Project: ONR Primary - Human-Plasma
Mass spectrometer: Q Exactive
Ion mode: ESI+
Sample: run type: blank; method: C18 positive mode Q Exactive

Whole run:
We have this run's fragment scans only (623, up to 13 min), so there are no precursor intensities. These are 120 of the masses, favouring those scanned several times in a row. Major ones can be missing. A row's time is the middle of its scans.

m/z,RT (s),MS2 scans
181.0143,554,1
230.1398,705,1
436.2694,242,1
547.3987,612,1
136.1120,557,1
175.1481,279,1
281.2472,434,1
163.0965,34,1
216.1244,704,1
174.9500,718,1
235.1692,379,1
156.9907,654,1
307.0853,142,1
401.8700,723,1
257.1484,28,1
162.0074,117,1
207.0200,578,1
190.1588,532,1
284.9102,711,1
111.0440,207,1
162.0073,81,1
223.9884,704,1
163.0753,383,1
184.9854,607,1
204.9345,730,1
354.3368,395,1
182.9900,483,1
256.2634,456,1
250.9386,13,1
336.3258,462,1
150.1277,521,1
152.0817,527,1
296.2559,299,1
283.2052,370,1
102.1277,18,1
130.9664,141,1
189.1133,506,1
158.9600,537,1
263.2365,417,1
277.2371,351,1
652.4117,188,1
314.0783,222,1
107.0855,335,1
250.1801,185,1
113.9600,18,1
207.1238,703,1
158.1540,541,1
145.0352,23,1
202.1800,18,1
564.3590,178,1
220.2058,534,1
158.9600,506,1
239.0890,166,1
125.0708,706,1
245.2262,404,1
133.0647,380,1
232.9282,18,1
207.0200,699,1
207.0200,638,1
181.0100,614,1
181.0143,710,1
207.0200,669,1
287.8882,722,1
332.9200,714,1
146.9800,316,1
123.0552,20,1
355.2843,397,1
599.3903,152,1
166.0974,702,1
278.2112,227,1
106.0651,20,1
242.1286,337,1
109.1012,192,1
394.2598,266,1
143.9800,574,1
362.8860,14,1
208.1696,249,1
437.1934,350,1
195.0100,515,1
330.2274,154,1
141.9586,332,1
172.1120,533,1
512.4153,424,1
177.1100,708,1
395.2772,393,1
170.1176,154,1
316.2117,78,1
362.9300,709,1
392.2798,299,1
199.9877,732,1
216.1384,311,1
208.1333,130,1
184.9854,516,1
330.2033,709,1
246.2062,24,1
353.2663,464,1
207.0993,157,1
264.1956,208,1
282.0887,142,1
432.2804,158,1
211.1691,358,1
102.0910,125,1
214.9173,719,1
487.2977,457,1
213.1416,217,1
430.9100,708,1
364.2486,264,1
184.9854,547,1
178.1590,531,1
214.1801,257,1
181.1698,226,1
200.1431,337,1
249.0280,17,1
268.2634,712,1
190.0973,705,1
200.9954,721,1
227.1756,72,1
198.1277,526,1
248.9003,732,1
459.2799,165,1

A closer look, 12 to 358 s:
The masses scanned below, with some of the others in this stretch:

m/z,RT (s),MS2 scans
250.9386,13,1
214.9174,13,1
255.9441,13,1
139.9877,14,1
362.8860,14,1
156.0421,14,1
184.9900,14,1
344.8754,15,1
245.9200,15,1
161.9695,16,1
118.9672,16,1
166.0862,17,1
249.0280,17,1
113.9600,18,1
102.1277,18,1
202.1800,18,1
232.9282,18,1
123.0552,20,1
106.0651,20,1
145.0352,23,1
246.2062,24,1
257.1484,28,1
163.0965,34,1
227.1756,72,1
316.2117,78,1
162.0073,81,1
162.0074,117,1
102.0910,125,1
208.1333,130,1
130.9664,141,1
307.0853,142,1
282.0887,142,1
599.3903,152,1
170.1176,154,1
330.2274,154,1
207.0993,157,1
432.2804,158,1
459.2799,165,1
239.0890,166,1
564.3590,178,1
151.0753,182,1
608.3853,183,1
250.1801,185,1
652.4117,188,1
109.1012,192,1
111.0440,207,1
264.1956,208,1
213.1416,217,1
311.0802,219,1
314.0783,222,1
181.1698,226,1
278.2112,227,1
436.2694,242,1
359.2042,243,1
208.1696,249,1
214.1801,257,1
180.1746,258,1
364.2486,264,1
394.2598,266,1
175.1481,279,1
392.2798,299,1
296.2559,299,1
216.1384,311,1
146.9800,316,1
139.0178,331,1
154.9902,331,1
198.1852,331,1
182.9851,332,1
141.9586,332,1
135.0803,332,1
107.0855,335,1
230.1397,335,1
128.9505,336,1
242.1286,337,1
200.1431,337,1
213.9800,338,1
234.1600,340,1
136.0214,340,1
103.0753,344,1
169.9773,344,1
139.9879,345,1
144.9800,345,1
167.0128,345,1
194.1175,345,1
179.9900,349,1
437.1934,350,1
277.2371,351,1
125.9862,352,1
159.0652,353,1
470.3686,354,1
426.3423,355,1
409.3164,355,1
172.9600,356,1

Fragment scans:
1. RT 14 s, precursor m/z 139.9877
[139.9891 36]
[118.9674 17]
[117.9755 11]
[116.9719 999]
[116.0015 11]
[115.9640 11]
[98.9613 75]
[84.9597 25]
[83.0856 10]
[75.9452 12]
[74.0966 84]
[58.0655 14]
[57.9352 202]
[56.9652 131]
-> Reads as inorganic or metal-containing ion. This scan alone may not settle the call.

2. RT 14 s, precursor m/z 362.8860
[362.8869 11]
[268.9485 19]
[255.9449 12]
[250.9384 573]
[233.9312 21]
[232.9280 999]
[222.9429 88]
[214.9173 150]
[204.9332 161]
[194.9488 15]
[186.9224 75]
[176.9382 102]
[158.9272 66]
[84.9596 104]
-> Reads as inorganic or metal-containing ion.

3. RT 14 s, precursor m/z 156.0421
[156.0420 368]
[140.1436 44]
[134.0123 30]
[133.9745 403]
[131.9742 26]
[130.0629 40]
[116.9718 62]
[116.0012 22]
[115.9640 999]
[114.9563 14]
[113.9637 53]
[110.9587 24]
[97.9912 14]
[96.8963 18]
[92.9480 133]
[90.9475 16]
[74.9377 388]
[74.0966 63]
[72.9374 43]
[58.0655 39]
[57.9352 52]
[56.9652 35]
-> Reads as inorganic or metal-containing ion.

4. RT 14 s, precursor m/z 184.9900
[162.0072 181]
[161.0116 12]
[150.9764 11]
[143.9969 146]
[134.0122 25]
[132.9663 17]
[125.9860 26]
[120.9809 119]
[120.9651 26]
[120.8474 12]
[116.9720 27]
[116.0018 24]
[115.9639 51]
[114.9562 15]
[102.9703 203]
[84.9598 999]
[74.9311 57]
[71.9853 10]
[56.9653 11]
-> Reads as inorganic or metal-containing ion.

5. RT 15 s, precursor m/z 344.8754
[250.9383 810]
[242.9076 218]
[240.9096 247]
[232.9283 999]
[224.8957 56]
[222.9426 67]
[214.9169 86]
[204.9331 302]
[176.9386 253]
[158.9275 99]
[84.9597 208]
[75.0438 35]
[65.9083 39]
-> Reads as inorganic or metal-containing ion.

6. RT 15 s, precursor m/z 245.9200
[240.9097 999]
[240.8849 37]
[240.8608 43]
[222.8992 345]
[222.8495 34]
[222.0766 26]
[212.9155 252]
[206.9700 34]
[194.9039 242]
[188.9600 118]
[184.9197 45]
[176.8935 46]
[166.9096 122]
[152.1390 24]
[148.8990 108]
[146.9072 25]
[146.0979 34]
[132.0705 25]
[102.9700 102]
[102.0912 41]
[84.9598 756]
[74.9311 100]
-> Reads as inorganic or metal-containing ion.

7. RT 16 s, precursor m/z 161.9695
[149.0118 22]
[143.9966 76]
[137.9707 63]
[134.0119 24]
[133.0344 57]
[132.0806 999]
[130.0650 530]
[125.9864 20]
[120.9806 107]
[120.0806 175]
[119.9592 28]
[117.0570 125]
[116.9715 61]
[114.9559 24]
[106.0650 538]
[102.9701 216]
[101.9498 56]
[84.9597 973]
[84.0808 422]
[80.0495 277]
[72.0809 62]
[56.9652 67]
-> Reads as inorganic or metal-containing ion. This scan alone may not settle the call.

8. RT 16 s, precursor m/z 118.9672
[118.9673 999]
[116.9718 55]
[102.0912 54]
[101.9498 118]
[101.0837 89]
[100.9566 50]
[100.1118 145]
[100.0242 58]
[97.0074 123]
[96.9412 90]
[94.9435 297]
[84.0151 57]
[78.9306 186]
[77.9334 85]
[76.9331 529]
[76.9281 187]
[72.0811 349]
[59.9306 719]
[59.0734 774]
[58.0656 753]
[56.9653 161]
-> Reads as inorganic or metal-containing ion.

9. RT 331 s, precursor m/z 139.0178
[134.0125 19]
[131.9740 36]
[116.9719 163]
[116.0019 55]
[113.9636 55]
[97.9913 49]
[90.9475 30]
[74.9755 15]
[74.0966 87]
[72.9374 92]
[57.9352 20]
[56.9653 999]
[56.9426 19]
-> Reads as inorganic or metal-containing ion.

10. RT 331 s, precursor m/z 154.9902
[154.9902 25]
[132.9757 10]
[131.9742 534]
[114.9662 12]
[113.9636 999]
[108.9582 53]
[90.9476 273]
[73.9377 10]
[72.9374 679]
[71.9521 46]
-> Reads as inorganic or metal-containing ion.

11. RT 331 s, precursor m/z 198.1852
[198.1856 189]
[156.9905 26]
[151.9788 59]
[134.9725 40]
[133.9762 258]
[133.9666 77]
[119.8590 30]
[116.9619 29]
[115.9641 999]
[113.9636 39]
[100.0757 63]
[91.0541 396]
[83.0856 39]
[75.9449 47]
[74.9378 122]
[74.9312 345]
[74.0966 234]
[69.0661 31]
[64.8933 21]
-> The ion is C12H24NO+. This scan alone may not settle the call. Some main peaks are unassigned, so the spectrum may be mixed.

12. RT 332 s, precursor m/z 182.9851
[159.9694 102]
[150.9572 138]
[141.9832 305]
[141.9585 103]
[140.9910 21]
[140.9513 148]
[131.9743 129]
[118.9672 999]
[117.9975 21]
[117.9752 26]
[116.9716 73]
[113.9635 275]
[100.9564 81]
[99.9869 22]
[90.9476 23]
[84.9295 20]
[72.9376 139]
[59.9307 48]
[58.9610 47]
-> Reads as inorganic or metal-containing ion.

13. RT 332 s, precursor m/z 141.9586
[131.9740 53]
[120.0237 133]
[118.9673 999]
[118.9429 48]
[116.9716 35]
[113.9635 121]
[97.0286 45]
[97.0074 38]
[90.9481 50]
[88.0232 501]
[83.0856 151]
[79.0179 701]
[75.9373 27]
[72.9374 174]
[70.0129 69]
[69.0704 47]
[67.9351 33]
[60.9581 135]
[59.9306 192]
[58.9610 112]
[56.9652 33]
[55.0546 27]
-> Reads as inorganic or metal-containing ion.

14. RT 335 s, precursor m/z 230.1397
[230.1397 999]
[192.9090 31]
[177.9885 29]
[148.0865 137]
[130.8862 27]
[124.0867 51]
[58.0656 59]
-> Ion C12H16N5+, likely [M+H]+ of C12H15N5; structure open. This scan alone may not settle the call.
Fragment ions: m/z 58.0656 C3H8N+; m/z 124.0867 C6H10N3+; m/z 148.0865 C8H10N3+ (C4H6N2 lost); m/z 230.1397 C12H16N5+ (precursor)

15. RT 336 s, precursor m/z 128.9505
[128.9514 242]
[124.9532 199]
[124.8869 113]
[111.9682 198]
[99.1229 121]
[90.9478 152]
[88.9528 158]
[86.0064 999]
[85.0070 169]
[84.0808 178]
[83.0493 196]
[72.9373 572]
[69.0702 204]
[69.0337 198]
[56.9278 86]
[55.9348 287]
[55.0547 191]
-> Reads as iron adduct ion (FeC2H3NO2+). This scan alone may not settle the call.

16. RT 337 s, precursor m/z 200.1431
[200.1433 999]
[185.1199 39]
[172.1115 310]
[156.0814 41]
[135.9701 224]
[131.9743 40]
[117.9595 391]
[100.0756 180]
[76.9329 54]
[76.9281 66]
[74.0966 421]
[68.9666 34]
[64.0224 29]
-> The ion is C14H18N+. This scan alone may not settle the call.

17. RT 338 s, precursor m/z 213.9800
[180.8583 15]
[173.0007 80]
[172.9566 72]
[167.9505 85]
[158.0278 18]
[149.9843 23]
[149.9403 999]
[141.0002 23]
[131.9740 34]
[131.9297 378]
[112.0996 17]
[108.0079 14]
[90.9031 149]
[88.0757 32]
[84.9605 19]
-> Reads as inorganic or metal-containing ion.

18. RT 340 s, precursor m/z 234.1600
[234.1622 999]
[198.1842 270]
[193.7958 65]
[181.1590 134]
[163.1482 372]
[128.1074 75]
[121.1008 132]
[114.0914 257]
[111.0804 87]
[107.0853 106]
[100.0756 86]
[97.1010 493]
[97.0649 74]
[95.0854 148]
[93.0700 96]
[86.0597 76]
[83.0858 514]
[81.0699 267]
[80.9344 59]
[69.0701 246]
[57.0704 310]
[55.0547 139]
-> Precursor loses HCl to 198.1842. Small ions: 163.1482 C12H19+, 128.1074 C7H14NO+, 121.1008 C9H13+, 114.0914 C6H12NO+, 111.0804 C7H11O+, 107.0853 C8H11+, 100.0756 C5H10NO+, 97.1010 C7H13+, 97.0649 C6H9O+, 95.0854 C7H11+, 93.0700 C7H9+, 86.0597 C4H8NO+, 83.0858 C6H11+, 81.0699 C6H9+, 69.0701 C5H9+, 57.0704 C4H9+, 55.0547 C4H7+. Tentative formulas, best first: C13H20N3O+ 0.42. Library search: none.

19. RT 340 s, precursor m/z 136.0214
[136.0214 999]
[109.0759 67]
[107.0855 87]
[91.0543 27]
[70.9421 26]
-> Ion formula probably C7H6NS+.

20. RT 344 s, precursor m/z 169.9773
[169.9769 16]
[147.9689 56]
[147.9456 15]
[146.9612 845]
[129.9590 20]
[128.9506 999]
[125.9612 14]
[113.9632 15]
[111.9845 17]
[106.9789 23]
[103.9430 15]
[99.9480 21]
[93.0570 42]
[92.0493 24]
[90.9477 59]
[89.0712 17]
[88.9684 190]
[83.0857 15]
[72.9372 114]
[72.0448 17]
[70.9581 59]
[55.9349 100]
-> Reads as inorganic or metal-containing ion.

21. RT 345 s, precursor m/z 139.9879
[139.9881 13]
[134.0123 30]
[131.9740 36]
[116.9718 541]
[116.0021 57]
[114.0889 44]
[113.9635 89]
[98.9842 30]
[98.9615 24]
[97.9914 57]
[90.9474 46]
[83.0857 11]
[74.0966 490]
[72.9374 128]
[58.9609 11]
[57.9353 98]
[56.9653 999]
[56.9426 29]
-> Reads as inorganic or metal-containing ion.

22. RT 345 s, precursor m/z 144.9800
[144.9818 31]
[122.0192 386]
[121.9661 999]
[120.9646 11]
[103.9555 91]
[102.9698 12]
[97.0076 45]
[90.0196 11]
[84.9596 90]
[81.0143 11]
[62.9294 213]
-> Reads as inorganic or metal-containing ion.

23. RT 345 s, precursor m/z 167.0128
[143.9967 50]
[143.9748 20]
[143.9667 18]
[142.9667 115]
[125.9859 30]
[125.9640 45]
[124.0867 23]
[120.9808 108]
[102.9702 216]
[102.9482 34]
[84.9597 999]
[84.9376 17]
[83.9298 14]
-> Reads as inorganic or metal-containing ion.

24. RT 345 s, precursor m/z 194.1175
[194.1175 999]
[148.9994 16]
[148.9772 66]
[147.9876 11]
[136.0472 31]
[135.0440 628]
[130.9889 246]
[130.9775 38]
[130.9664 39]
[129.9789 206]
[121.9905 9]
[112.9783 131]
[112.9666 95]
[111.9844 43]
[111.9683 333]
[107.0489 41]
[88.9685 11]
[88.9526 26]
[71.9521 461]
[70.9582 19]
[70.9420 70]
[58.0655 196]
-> Ion C11H16NO2+, likely [M]+ of C11H16NO2; structure open.

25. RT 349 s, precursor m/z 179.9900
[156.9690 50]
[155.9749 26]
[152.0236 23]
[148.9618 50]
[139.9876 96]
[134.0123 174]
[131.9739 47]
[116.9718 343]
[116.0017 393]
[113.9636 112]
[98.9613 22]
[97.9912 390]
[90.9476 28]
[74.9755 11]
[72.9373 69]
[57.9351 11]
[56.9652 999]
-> Reads as inorganic or metal-containing ion.

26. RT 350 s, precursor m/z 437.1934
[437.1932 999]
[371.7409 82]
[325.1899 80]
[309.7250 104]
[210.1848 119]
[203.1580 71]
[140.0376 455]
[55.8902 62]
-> Ion formula probably C24H30NaO6+. This scan alone may not settle the call.

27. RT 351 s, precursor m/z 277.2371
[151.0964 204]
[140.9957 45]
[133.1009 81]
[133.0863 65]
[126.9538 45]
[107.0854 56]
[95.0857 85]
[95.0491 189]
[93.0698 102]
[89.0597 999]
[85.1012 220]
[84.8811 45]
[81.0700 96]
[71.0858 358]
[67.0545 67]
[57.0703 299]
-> Tentatively 2-[2-(2-nonoxyethoxy)ethoxy]ethanol, CCCCCCCCCOCCOCCOCCO (C15H32O4, [M+H]+).
Fragment ions: m/z 57.0703 C4H9+; m/z 67.0545 C5H7+; m/z 71.0858 C5H11+; m/z 81.0700 C6H9+; m/z 85.1012 C6H13+; m/z 93.0698 C7H9+; m/z 95.0491 C6H7O+; m/z 95.0857 C7H11+; m/z 107.0854 C8H11+; m/z 133.1009 C10H13+; m/z 151.0964 C6H15O4+
Possible structures for C15H32O4 [M+H]+ (probability): 2-[2-(2-nonoxyethoxy)ethoxy]ethanol, CCCCCCCCCOCCOCCOCCO 0.63; not listed 0.37

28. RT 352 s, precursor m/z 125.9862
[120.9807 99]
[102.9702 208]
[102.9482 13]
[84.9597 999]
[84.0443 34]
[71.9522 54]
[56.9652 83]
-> Reads as calcium adduct ion (CaC3H4NO2+).

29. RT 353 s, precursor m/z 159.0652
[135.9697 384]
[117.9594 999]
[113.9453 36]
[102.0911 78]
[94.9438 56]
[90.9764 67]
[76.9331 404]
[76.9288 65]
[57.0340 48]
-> Reads as inorganic or metal-containing ion.

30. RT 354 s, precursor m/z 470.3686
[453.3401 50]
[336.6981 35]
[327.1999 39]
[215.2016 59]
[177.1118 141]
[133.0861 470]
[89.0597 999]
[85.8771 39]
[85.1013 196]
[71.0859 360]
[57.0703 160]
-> [M+NH4]+ of C23H48O8; a weak lead is CCCCCCCCCOCCOCCOCCOCCOCCOCCOCCO or something close to it.
Fragment ions: m/z 57.0703 C4H9+; m/z 71.0859 C5H11+; m/z 85.1013 C6H13+; m/z 89.0597 C4H9O2+; m/z 133.0861 C6H13O3+; m/z 177.1118 C8H17O4+
Possible structures for C23H48O8 [M+NH4]+ (probability): CCCCCCCCCOCCOCCOCCOCCOCCOCCOCCO 0.41; CCC(C)CCCCCOCCOCCOCCOCCOCCOCCOCCO (in silico) 0.03; CC(C)CCCCCCOCCOCCOCCOCCOCCOCCOCCO (in silico) 0.03; not listed 0.53

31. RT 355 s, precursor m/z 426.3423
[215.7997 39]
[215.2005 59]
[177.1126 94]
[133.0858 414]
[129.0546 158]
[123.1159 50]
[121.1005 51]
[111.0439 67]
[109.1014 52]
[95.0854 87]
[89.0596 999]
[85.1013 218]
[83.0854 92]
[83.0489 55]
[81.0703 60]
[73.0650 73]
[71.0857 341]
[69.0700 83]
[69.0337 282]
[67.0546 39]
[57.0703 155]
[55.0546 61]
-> [M+NH4]+ of C21H44O7; a weak lead is CCCCCCCCCOCCOCCOCCOCCOCCOCCO or something close to it.
Fragment ions: m/z 55.0546 C4H7+; m/z 57.0703 C4H9+; m/z 69.0337 C4H5O+; m/z 69.0700 C5H9+; m/z 71.0857 C5H11+; m/z 73.0650 C4H9O+; m/z 81.0703 C6H9+; m/z 83.0489 C5H7O+; m/z 83.0854 C6H11+; m/z 85.1013 C6H13+; m/z 89.0596 C4H9O2+; m/z 95.0854 C7H11+; m/z 109.1014 C8H13+; m/z 111.0439 C6H7O2+; m/z 121.1005 C9H13+; m/z 123.1159 C9H15+; m/z 129.0546 C6H9O3+; m/z 133.0858 C6H13O3+; m/z 177.1126 C8H17O4+; m/z 215.2005 C13H27O2+
Possible structures for C21H44O7 [M+NH4]+ (probability): CCCCCCCCCOCCOCCOCCOCCOCCOCCO 0.41; CCC(C)CCCCCOCCOCCOCCOCCOCCOCCO (in silico) 0.03; not listed 0.56

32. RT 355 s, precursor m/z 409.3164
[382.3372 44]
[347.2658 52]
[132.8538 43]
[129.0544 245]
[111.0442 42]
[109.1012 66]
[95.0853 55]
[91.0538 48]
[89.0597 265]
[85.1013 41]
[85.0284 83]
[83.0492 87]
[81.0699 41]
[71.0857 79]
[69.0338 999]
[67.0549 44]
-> Appears at about the same time as scan 31, and the two masses fit one molecule, C21H44O7, as [M+NH4]+ there and [M+H]+ here. So this ion is probably C21H45O7+.
Fragment ions: m/z 67.0549 C5H7+; m/z 69.0338 C4H5O+; m/z 71.0857 C5H11+; m/z 81.0699 C6H9+; m/z 83.0492 C5H7O+; m/z 85.0284 C4H5O2+; m/z 85.1013 C6H13+; m/z 89.0597 C4H9O2+; m/z 91.0538 C7H7+; m/z 95.0853 C7H11+; m/z 109.1012 C8H13+; m/z 111.0442 C6H7O2+; m/z 129.0544 C6H9O3+

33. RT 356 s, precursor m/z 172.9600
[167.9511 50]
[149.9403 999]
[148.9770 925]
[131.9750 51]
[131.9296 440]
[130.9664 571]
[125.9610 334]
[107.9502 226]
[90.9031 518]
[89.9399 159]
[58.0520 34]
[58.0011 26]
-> Reads as inorganic or metal-containing ion.

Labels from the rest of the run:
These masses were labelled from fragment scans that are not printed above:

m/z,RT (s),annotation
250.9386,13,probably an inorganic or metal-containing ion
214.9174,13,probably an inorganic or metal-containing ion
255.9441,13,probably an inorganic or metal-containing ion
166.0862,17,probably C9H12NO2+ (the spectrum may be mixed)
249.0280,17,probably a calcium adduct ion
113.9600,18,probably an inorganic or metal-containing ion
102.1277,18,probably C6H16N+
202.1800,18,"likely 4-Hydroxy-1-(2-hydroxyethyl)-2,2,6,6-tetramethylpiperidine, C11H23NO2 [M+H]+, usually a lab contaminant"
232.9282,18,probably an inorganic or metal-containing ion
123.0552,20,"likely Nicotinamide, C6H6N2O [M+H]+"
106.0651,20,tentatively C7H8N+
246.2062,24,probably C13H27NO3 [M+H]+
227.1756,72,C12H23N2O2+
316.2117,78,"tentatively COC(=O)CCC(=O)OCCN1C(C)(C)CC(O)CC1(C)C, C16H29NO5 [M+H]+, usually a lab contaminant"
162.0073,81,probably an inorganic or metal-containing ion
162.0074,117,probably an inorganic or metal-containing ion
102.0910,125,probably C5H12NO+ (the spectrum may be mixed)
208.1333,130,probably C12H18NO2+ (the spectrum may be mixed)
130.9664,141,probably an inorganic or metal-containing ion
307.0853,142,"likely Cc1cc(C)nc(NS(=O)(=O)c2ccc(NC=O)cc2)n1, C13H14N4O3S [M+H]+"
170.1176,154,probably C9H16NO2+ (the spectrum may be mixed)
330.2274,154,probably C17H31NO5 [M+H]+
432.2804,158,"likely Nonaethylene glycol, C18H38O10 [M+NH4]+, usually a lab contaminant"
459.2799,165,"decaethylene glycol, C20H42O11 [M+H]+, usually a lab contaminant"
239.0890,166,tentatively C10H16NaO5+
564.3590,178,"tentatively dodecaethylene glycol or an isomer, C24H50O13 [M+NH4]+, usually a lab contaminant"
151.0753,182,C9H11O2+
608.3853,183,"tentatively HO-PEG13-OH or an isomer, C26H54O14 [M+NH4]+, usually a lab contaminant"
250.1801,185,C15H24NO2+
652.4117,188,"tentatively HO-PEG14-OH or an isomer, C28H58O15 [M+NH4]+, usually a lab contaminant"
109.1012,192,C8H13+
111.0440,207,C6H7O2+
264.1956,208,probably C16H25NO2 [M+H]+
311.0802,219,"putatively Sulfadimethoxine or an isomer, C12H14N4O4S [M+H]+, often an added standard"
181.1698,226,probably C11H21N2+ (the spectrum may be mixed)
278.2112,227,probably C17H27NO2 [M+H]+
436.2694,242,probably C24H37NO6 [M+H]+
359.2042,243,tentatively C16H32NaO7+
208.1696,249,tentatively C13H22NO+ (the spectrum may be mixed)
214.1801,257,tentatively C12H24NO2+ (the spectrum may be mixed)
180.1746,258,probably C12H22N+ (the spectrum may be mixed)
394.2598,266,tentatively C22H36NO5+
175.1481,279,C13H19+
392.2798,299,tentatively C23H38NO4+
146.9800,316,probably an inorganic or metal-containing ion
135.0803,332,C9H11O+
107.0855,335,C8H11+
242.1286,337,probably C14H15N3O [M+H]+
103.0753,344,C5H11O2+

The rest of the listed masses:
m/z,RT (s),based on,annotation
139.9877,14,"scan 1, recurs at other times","probably an inorganic or metal-containing ion (perhaps background, or a peak's tail)"
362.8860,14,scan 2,probably an inorganic or metal-containing ion
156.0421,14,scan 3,probably an inorganic or metal-containing ion
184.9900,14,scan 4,probably an inorganic or metal-containing ion
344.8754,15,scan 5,probably an inorganic or metal-containing ion
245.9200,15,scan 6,probably an inorganic or metal-containing ion
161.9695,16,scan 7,probably an inorganic or metal-containing ion
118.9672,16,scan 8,probably an inorganic or metal-containing ion
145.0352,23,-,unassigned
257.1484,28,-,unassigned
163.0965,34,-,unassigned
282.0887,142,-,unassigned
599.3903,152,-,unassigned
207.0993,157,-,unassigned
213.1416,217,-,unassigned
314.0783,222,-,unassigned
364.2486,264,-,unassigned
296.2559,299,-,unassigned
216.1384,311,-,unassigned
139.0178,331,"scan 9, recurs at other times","probably an inorganic or metal-containing ion (perhaps background, or a peak's tail)"
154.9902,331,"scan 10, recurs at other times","probably an inorganic or metal-containing ion (perhaps background, or a peak's tail)"
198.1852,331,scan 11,probably C12H24NO+ (the spectrum may be mixed)
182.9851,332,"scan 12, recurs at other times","probably an inorganic or metal-containing ion (perhaps background, or a peak's tail)"
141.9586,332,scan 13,probably an inorganic or metal-containing ion
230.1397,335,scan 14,probably C12H15N5 [M+H]+
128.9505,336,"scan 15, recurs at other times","probably an iron adduct ion (perhaps background, or a peak's tail)"
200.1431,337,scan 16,probably C14H18N+
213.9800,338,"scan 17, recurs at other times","probably an inorganic or metal-containing ion (perhaps background, or a peak's tail)"
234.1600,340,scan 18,unassigned
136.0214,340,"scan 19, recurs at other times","tentatively C7H6NS+ (perhaps background, or a peak's tail)"
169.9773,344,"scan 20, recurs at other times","probably an inorganic or metal-containing ion (perhaps background, or a peak's tail)"
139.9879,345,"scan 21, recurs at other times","probably an inorganic or metal-containing ion (perhaps background, or a peak's tail)"
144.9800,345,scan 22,probably an inorganic or metal-containing ion
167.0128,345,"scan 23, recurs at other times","probably an inorganic or metal-containing ion (perhaps background, or a peak's tail)"
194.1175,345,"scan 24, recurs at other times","probably C11H16NO2 [M]+ (perhaps background, or a peak's tail)"
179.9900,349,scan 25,probably an inorganic or metal-containing ion
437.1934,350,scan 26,tentatively C24H30NaO6+
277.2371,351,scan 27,"tentatively 2-[2-(2-nonoxyethoxy)ethoxy]ethanol, C15H32O4 [M+H]+, usually a lab contaminant"
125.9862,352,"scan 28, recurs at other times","probably a calcium adduct ion (perhaps background, or a peak's tail)"
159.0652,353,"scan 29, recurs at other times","probably an inorganic or metal-containing ion (perhaps background, or a peak's tail)"
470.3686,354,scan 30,"tentatively CCCCCCCCCOCCOCCOCCOCCOCCOCCOCCO or an isomer, C23H48O8 [M+NH4]+, usually a lab contaminant"
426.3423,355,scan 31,"tentatively CCCCCCCCCOCCOCCOCCOCCOCCOCCO or an isomer, C21H44O7 [M+NH4]+, usually a lab contaminant"
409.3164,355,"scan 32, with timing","probably [M+H]+ of the molecule that gives 426.3423 (tentatively CCCCCCCCCOCCOCCOCCOCCOCCOCCO or an isomer), usually a lab contaminant"
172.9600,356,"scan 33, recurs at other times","probably an inorganic or metal-containing ion (perhaps background, or a peak's tail)"

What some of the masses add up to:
- At 355 s, 2 masses probably come from one molecule, tentatively CCCCCCCCCOCCOCCOCCOCCOCCOCCO or an isomer (C21H44O7), usually a lab contaminant: 426.3423 [M+NH4]+ and 409.3164 [M+H]+.